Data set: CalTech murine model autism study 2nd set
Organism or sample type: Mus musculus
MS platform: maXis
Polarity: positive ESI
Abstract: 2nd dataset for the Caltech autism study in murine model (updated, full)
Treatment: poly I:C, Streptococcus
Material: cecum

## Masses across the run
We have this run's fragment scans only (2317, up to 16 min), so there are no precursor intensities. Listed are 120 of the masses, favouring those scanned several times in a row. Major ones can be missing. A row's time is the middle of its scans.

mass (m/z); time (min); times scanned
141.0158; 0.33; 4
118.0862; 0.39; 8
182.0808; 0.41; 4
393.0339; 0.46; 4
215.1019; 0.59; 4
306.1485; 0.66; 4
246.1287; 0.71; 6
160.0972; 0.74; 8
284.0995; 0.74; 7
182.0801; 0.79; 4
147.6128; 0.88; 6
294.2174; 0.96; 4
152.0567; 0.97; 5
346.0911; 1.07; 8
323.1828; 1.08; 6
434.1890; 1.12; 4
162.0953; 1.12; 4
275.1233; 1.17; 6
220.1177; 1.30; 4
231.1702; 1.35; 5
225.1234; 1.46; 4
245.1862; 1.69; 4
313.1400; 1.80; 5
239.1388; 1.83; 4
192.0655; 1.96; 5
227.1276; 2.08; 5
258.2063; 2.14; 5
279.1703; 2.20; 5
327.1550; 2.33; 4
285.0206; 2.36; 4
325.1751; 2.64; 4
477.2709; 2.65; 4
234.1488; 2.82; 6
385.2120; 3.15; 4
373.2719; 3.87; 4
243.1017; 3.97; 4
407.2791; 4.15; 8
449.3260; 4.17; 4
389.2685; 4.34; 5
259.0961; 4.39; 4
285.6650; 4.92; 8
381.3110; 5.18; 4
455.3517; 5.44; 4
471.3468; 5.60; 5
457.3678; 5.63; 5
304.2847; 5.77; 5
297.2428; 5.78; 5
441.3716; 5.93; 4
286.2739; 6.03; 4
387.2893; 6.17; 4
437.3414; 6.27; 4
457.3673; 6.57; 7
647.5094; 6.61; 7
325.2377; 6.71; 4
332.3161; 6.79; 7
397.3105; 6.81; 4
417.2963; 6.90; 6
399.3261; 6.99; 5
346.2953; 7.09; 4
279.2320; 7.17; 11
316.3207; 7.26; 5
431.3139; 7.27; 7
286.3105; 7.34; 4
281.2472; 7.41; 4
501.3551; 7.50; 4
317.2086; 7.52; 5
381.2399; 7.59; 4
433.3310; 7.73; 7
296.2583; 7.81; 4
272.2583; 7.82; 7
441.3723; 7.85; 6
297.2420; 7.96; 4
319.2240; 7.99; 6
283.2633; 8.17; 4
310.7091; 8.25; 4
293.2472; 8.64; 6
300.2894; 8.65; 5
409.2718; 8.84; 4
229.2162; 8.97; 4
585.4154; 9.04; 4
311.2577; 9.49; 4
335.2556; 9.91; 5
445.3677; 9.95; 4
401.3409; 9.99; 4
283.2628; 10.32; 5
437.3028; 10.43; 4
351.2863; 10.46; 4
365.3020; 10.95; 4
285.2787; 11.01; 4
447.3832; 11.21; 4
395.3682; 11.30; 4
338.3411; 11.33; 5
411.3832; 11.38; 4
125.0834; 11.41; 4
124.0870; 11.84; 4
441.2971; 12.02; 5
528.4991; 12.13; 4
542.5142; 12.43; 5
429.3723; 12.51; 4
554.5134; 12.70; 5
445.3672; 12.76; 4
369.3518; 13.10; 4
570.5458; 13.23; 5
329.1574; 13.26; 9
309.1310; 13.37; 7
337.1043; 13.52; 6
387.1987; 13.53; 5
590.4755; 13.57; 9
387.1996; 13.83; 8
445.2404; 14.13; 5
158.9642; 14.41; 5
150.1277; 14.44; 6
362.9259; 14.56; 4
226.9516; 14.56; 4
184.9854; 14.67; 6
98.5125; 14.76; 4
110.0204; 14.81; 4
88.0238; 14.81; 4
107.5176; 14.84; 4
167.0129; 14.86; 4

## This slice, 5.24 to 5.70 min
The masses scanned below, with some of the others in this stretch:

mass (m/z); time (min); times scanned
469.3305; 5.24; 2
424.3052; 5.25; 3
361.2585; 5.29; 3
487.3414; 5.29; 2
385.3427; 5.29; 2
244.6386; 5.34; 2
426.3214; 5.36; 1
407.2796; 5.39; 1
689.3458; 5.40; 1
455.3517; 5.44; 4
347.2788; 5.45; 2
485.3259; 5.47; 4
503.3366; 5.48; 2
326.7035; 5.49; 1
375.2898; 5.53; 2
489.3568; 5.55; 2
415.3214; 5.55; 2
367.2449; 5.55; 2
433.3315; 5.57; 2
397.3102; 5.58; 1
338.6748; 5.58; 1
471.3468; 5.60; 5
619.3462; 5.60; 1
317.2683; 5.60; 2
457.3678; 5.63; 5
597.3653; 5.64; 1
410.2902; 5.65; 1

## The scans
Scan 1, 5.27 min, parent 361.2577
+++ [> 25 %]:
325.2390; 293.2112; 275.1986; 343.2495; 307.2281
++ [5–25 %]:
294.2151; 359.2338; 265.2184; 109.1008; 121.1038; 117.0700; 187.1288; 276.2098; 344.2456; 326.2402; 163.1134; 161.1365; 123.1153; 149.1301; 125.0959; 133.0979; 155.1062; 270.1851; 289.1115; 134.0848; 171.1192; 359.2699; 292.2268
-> Tentative composition C19H37O6+.
Peaks:
  109.1008 C8H13+
  117.0700 C9H9+
  125.0959 C8H13O+
  155.1062 C9H15O2+
  275.1986 C18H27O2+
  276.2098 C18H28O2+•
  293.2112 C18H29O3+
  307.2281 C19H31O3+ (3 H2O lost)
  325.2390 C19H33O4+ (2 H2O lost)
  343.2495 C19H35O5+ (H2O lost)

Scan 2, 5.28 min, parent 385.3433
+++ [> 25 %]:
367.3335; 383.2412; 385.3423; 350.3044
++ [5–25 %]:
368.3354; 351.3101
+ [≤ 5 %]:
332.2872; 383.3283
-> Tentative composition C22H45N2O3+.
Peaks:
  350.3044 C22H40NO2+ (H2O + NH3 lost)
  367.3335 C22H43N2O2+ (H2O lost)
  385.3423 precursor

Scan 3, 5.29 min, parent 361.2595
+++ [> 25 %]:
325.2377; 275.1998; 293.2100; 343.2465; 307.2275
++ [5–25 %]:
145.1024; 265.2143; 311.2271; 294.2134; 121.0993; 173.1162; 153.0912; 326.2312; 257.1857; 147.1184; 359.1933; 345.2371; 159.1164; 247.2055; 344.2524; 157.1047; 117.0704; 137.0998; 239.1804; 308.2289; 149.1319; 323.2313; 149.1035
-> Tentative composition C19H37O6+.
Peaks:
  117.0704 C9H9+
  145.1024 C11H13+
  149.1319 C11H17+
  153.0912 C9H13O2+
  159.1164 C12H15+
  173.1162 C9H17O3+
  247.2055 C17H27O+
  265.2143 C17H29O2+
  275.1998 C18H27O2+
  293.2100 C18H29O3+
  307.2275 C19H31O3+ (3 H2O lost)
  325.2377 C19H33O4+ (2 H2O lost)
  343.2465 C19H35O5+ (H2O lost)

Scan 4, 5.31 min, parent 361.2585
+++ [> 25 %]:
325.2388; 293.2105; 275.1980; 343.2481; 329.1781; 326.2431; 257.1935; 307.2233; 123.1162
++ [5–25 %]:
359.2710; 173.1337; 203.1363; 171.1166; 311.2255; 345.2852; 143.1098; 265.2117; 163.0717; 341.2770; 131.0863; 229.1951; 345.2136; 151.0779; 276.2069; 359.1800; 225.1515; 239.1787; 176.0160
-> Tentative composition C19H37O6+. This scan alone may not settle the call.

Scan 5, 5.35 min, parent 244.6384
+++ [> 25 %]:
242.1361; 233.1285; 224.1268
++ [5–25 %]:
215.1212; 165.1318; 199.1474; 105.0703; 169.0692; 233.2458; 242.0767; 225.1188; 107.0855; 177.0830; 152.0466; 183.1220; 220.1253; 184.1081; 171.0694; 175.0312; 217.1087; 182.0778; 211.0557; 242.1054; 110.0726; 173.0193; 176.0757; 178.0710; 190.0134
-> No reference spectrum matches. No formula scored well.

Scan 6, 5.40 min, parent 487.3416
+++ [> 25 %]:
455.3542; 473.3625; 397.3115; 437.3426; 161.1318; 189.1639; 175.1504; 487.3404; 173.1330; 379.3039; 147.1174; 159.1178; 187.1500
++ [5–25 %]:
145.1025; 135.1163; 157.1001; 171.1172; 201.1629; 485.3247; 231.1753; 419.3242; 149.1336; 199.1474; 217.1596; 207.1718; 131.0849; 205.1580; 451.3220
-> Composition C30H47O5+; not identified further.
Peaks:
  131.0849 C10H11+
  135.1163 C10H15+
  147.1174 C11H15+
  149.1336 C11H17+
  157.1001 C12H13+
  159.1178 C12H15+
  161.1318 C12H17+
  171.1172 C13H15+
  173.1330 C13H17+
  189.1639 C14H21+
  199.1474 C15H19+
  201.1629 C15H21+
  205.1580 C14H21O+
  217.1596 C15H21O+
  231.1753 C16H23O+
  397.3115 C27H41O2+ (C3H6O3 lost)
  451.3220 C30H43O3+ (2 H2O lost)
  487.3404 precursor

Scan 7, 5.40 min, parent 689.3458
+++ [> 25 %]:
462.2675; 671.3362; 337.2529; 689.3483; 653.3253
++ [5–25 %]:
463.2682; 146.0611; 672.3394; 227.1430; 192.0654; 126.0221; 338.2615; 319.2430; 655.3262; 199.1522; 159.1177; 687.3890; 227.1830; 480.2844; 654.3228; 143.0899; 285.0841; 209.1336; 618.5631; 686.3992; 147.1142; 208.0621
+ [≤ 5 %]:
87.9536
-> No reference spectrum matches. No formula scored well. Neutral losses: H2O to 671.3362, 2 H2O to 653.3253. Low-mass fragments fit 159.1177 C12H15+.

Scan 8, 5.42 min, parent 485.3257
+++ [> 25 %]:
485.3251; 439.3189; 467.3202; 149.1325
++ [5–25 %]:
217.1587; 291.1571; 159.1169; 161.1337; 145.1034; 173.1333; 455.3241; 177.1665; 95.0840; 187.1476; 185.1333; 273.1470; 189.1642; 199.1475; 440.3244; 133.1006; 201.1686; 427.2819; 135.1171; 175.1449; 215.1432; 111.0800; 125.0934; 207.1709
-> Likely formula C30H44O5 ([M+H]+, ion C30H45O5+).
Ranked candidates for C30H44O5 [M+H]+:
  C=C(C)C1CCC2(C(=O)O)CCC3(C(=O)O)C(CCC4C5(C)CCC(=O)C(C)(C)C5CCC43C)C12: 32%
  something else: 68%
Peaks:
  111.0800 C7H11O+
  133.1006 C10H13+
  135.1171 C10H15+
  149.1325 C11H17+
  159.1169 C12H15+
  161.1337 C12H17+
  173.1333 C13H17+
  185.1333 C14H17+
  187.1476 C14H19+
  189.1642 C14H21+
  199.1475 C15H19+
  215.1432 C15H19O+
  217.1587 C15H21O+
  273.1470 C17H21O3+
  291.1571 C17H23O4+
  427.2819 C27H39O4+ (C3H6O lost)
  439.3189 C29H43O3+ (CH2O2 lost)
  485.3251 precursor

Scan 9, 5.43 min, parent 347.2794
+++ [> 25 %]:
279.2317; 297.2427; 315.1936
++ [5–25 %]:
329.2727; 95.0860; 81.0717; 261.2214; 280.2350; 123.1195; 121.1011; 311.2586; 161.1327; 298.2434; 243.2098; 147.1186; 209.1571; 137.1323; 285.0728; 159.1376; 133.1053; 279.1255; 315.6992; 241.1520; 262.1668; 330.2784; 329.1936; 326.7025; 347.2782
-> Tentative composition C19H39O5+.
Ranked candidates for C19H38O5 [M+H]+:
  methyl 9,10,12-trihydroxyoctadecanoate, CCCCCCC(O)CC(O)C(O)CCCCCCCC(=O)OC: 10%
  methyl 9,10,18-trihydroxyoctadecanoate, COC(=O)CCCCCCCC(O)C(O)CCCCCCCCO: 8%
  methyl 9,10,11-trihydroxyoctadecanoate, CCCCCCCC(O)C(O)C(O)CCCCCCCC(=O)OC: 5%
  methyl 11,12,13-trihydroxyoctadecanoate, CCCCCC(O)C(O)C(O)CCCCCCCCCC(=O)OC: 5%
  something else: 72%
Peaks:
  95.0860 C7H11+
  121.1011 C9H13+
  137.1323 C10H17+
  159.1376 C9H19O2+
  161.1327 C12H17+
  243.2098 C18H27+
  261.2214 C18H29O+
  279.2317 C18H31O2+
  297.2427 C18H33O3+
  311.2586 C19H35O3+ (2 H2O lost)
  347.2782 precursor

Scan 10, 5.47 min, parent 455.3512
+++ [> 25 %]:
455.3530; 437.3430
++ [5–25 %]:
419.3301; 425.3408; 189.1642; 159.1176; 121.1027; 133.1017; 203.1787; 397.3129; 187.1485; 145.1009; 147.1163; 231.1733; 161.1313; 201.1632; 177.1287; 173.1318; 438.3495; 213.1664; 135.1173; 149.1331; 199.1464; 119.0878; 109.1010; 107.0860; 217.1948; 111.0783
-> Composition C30H47O3+; not identified further.
Peaks:
  107.0860 C8H11+
  109.1010 C8H13+
  133.1017 C10H13+
  135.1173 C10H15+
  145.1009 C11H13+
  147.1163 C11H15+
  149.1331 C11H17+
  159.1176 C12H15+
  161.1313 C12H17+
  173.1318 C13H17+
  177.1287 C12H17O+
  187.1485 C14H19+
  189.1642 C14H21+
  201.1632 C15H21+
  203.1787 C15H23+
  217.1948 C16H25+
  231.1733 C16H23O+
  397.3129 C27H41O2+ (C3H6O lost)
  419.3301 C30H43O+ (2 H2O lost)
  425.3408 C29H45O2+ (CH2O lost)
  437.3430 C30H45O2+ (H2O lost)
  438.3495 C30H46O2+•
  455.3530 precursor

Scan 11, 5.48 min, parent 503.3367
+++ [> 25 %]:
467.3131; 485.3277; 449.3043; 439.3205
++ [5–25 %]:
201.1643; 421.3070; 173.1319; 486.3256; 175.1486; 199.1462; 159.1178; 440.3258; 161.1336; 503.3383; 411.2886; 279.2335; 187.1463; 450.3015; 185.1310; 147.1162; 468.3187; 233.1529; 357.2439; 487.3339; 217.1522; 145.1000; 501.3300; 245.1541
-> Likely formula C30H46O6 ([M+H]+, ion C30H47O6+). Likely class: Prenol lipids.
Peaks:
  145.1000 C11H13+
  147.1162 C11H15+
  159.1178 C12H15+
  161.1336 C12H17+
  173.1319 C13H17+
  175.1486 C13H19+
  185.1310 C14H17+
  201.1643 C15H21+
  233.1529 C15H21O2+
  245.1541 C16H21O2+
  279.2335 C18H31O2+
  357.2439 C23H33O3+
  411.2886 C27H39O3+ (C3H8O3 lost)
  421.3070 C29H41O2+
  439.3205 C29H43O3+ (CH2O2 + H2O lost)
  449.3043 C30H41O3+ (3 H2O lost)
  467.3131 C30H43O4+ (2 H2O lost)
  485.3277 C30H45O5+ (H2O lost)
  503.3383 precursor

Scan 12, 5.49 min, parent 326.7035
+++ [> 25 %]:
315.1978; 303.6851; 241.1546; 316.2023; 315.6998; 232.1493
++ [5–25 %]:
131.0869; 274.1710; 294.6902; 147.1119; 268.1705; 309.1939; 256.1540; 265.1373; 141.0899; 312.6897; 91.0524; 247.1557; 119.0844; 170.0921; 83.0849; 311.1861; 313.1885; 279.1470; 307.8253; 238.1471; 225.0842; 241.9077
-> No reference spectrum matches. No formula scored well. Low-mass fragments fit 83.0849 C6H11+.

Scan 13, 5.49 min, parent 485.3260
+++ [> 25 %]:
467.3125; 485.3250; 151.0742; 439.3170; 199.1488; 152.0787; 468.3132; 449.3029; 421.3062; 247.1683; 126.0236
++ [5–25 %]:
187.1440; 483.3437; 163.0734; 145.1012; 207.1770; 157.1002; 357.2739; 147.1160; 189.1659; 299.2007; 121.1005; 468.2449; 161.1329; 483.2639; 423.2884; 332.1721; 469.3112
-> Elutes with scan 11, and the two masses fit one molecule, C30H46O6, as [M+H]+ there and [M+H-H2O]+ here. So this ion is probably C30H45O5+.

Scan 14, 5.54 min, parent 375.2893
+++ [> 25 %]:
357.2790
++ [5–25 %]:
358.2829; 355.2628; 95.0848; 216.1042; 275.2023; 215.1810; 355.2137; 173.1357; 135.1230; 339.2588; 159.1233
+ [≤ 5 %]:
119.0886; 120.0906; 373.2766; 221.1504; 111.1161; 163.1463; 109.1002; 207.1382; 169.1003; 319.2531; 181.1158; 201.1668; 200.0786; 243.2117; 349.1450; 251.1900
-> Composition C24H39O3+; not identified further. Likely class: Steroids and steroid derivatives.
Peaks:
  95.0848 C7H11+
  109.1002 C8H13+
  111.1161 C8H15+
  207.1382 C13H19O2+
  215.1810 C16H23+
  275.2023 C18H27O2+
  357.2790 C24H37O2+ (H2O lost)

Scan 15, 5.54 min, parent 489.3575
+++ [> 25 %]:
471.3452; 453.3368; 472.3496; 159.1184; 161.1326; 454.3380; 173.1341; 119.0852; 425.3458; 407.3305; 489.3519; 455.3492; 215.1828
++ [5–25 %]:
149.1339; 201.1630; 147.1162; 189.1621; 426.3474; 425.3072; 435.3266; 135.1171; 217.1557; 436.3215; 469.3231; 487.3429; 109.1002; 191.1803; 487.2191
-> Likely Asiatic Acid, CC1CCC2(C(=O)O)CCC3(C)C(=CCC4C5(C)CC(O)C(O)C(C)(CO)C5CCC43C)C2C1C or a close isomer (C30H48O5, [M+H]+).
Ranked candidates for C30H48O5 [M+H]+:
  Asiatic Acid, CC1CCC2(C(=O)O)CCC3(C)C(=CCC4C5(C)CC(O)C(O)C(C)(CO)C5CCC43C)C2C1C: 44%
  bayogenin, CC1(C)CCC2(C(=O)O)CCC3(C)C(=CCC4C5(C)CC(O)C(O)C(C)(CO)C5CCC43C)C2C1: 6%
  euscaphic acid, CC1CCC2(C(=O)O)CCC3(C)C(=CCC4C5(C)CC(O)C(O)C(C)(C)C5CCC43C)C2C1(C)O: 4%
  CC1(C)CCC2(C(=O)O)CCC3(C)C(=CCC4C5(C)CCC(O)C(CO)(CO)C5CCC43C)C2C1: 3%
  something else: 43%
Peaks:
  109.1002 C8H13+
  119.0852 C9H11+
  135.1171 C10H15+
  147.1162 C11H15+
  161.1326 C12H17+
  191.1803 C14H23+
  201.1630 C15H21+
  407.3305 C29H43O+
  425.3072 C28H41O3+
  426.3474 C29H46O2+•
  435.3266 C30H43O2+ (3 H2O lost)
  436.3215 C26H44O5+•
  453.3368 C30H45O3+ (2 H2O lost)
  471.3452 C30H47O4+ (H2O lost)
  489.3519 precursor

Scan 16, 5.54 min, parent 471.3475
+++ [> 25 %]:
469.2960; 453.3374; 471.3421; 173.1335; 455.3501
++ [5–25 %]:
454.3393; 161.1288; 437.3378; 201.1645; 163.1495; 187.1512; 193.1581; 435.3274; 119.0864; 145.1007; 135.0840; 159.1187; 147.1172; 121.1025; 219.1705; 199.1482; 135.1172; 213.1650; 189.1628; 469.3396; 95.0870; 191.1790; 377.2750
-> Composition C30H47O4+; not identified further.

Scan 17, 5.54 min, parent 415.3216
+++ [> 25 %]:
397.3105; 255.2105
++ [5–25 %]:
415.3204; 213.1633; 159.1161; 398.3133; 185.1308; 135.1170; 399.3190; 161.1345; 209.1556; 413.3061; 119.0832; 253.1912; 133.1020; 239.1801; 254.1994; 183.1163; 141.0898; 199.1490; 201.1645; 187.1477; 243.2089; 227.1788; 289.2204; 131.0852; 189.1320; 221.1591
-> Likely formula C27H46O5 ([M+H-2H2O]+, ion C27H43O3+).
Ranked candidates:
  CC(CCCC(C)C1CCC2C3=CC=C4CC(O)CCC4(C)C3CCC21C)C(=O)O as [M+H]+: 6%
  CC(CCCC(C)C1C(O)CC2C3C(O)CC4CC(O)CCC4(C)C3CCC21C)C(=O)O as [M+H-2H2O]+: 5%
  CC1CCC(C(C)C2CCC3C4CC=C5CC(O)CCC5(C)C4CCC23C)OC1=O as [M+H]+: 5%
  something else: 84%
Peaks:
  131.0852 C10H11+
  133.1020 C10H13+
  135.1170 C10H15+
  141.0898 C8H13O2+
  159.1161 C12H15+
  183.1163 C14H15+
  187.1477 C14H19+
  199.1490 C15H19+
  201.1645 C15H21+
  213.1633 C16H21+
  227.1788 C17H23+
  239.1801 C18H23+
  243.2089 C18H27+
  255.2105 C19H27+
  397.3105 C27H41O2+ (H2O lost)
  415.3204 precursor

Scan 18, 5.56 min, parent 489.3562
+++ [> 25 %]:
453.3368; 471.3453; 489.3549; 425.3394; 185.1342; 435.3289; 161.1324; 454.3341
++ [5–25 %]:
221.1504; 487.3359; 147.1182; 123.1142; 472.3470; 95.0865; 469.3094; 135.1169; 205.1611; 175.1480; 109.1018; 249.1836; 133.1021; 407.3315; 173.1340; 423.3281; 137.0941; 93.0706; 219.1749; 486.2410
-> Composition C30H49O5+; not identified further.
Peaks:
  93.0706 C7H9+
  95.0865 C7H11+
  109.1018 C8H13+
  133.1021 C10H13+
  135.1169 C10H15+
  161.1324 C12H17+
  175.1480 C13H19+
  219.1749 C15H23O+
  249.1836 C16H25O2+
  407.3315 C29H43O+
  423.3281 C29H43O2+
  425.3394 C29H45O2+ (CH2O2 + H2O lost)
  435.3289 C30H43O2+ (3 H2O lost)
  453.3368 C30H45O3+ (2 H2O lost)
  471.3453 C30H47O4+ (H2O lost)
  489.3549 precursor

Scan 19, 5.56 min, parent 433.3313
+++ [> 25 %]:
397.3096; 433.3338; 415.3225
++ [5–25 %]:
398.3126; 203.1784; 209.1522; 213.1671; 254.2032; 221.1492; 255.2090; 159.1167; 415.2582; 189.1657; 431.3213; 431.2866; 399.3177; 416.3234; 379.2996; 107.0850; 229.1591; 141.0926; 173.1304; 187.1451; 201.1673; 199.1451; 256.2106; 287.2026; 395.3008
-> Appears at about the same time as scan 17, and the two masses fit one molecule, C27H46O5, as [M+H-2H2O]+ there and [M+H-H2O]+ here. The ion is then C27H45O4+.
Peaks:
  107.0850 C8H11+
  159.1167 C12H15+
  203.1784 C15H23+
  209.1522 C13H21O2+
  229.1591 C16H21O+
  254.2032 C19H26+•
  255.2090 C19H27+
  287.2026 C19H27O2+
  379.2996 C27H39O+ (3 H2O lost)
  397.3096 C27H41O2+ (2 H2O lost)
  415.3225 C27H43O3+ (H2O lost)
  433.3338 precursor

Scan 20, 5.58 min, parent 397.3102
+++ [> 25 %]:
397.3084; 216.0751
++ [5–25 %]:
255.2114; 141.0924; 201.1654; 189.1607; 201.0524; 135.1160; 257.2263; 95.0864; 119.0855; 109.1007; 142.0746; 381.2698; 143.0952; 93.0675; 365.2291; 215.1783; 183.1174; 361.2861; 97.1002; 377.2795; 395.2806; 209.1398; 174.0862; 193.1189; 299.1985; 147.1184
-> Tentative composition C27H41O2+.

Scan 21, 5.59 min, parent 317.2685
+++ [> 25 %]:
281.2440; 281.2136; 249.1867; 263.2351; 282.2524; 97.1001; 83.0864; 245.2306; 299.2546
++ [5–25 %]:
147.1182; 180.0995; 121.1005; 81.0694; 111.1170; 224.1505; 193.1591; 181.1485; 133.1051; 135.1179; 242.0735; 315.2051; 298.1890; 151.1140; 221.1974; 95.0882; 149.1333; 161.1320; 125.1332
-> Tentative composition C18H37O4+. Much of the strong signal is not assigned to this ion.

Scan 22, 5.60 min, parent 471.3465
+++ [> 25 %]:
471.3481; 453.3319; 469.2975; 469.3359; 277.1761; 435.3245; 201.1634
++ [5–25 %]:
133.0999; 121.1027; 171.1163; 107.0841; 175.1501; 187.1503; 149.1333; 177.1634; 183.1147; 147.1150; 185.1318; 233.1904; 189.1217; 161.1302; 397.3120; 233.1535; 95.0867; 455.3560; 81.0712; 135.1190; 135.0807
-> Composition C30H47O4+; not identified further.

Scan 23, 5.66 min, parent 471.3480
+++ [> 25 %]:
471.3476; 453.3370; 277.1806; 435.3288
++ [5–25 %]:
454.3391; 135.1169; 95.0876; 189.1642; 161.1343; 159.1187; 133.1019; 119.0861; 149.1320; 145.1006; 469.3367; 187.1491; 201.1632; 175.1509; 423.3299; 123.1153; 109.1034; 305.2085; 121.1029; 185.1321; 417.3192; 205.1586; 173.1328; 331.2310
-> Likely formula C30H46O4 ([M+H]+, ion C30H47O4+).
Ranked candidates for C30H46O4 [M+H]+:
  enoxolone, CC1(C(=O)O)CCC2(C)CCC3(C)C(=CC(=O)C4C5(C)CCC(O)C(C)(C)C5CCC43C)C2C1: 44%
  CC1(C(=O)O)CCC2(C)CCC3(C)C(C(=O)C=C4C5(C)CCC(O)C(C)(C)C5CCC43C)C2C1: 10%
  CC(=CCCC(CO)C1CCC2(C)C3=C(CCC12C)C1(C)CCC(=O)C(C)(C)C1CC3)C(=O)O: 6%
  something else: 40%
Peaks:
  119.0861 C9H11+
  133.1019 C10H13+
  135.1169 C10H15+
  145.1006 C11H13+
  149.1320 C11H17+
  173.1328 C13H17+
  185.1321 C14H17+
  187.1491 C14H19+
  189.1642 C14H21+
  201.1632 C15H21+
  205.1586 C14H21O+
  277.1806 C17H25O3+
  435.3288 C30H43O2+ (2 H2O lost)
  453.3370 C30H45O3+ (H2O lost)
  471.3476 precursor

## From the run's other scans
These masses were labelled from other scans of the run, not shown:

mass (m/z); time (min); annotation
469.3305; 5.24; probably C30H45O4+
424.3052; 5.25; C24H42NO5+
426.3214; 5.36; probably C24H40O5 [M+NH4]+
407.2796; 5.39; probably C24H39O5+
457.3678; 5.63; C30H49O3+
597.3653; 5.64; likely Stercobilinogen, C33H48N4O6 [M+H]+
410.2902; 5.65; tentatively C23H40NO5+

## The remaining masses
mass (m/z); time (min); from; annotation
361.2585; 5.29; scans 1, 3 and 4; tentatively C19H37O6+
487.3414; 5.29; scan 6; C30H47O5+
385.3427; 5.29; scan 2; tentatively C22H45N2O3+
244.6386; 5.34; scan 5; unknown
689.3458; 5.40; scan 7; unknown
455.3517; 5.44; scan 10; C30H47O3+
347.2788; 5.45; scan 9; tentatively C19H39O5+
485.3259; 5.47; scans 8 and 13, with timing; probably [M+H-H2O]+ of the molecule that gives 503.3366 (C30H46O6)
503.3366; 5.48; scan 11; probably C30H46O6 [M+H]+
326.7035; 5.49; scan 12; unknown
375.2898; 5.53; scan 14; C24H39O3+
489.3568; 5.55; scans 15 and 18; likely Asiatic Acid or an isomer, C30H48O5 [M+H]+
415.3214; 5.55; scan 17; probably C27H46O5 [M+H-2H2O]+
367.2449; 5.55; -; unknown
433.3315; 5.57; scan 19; C27H45O4+
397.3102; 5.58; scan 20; tentatively C27H41O2+
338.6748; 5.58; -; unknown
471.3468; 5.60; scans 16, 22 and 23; probably C30H46O4 [M+H]+
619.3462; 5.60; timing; probably [M+Na]+ of the molecule that gives 597.3653 (likely Stercobilinogen)
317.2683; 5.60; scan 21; tentatively C18H37O4+ (the spectrum may be mixed)

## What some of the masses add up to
- At 5.48 min, 2 masses probably come from one molecule, C30H46O6: 503.3366 [M+H]+ and 485.3259 [M+H-H2O]+.
- At 5.64 min, 2 masses probably come from one molecule, likely Stercobilinogen (C33H48N4O6): 597.3653 [M+H]+ and 619.3462 [M+Na]+.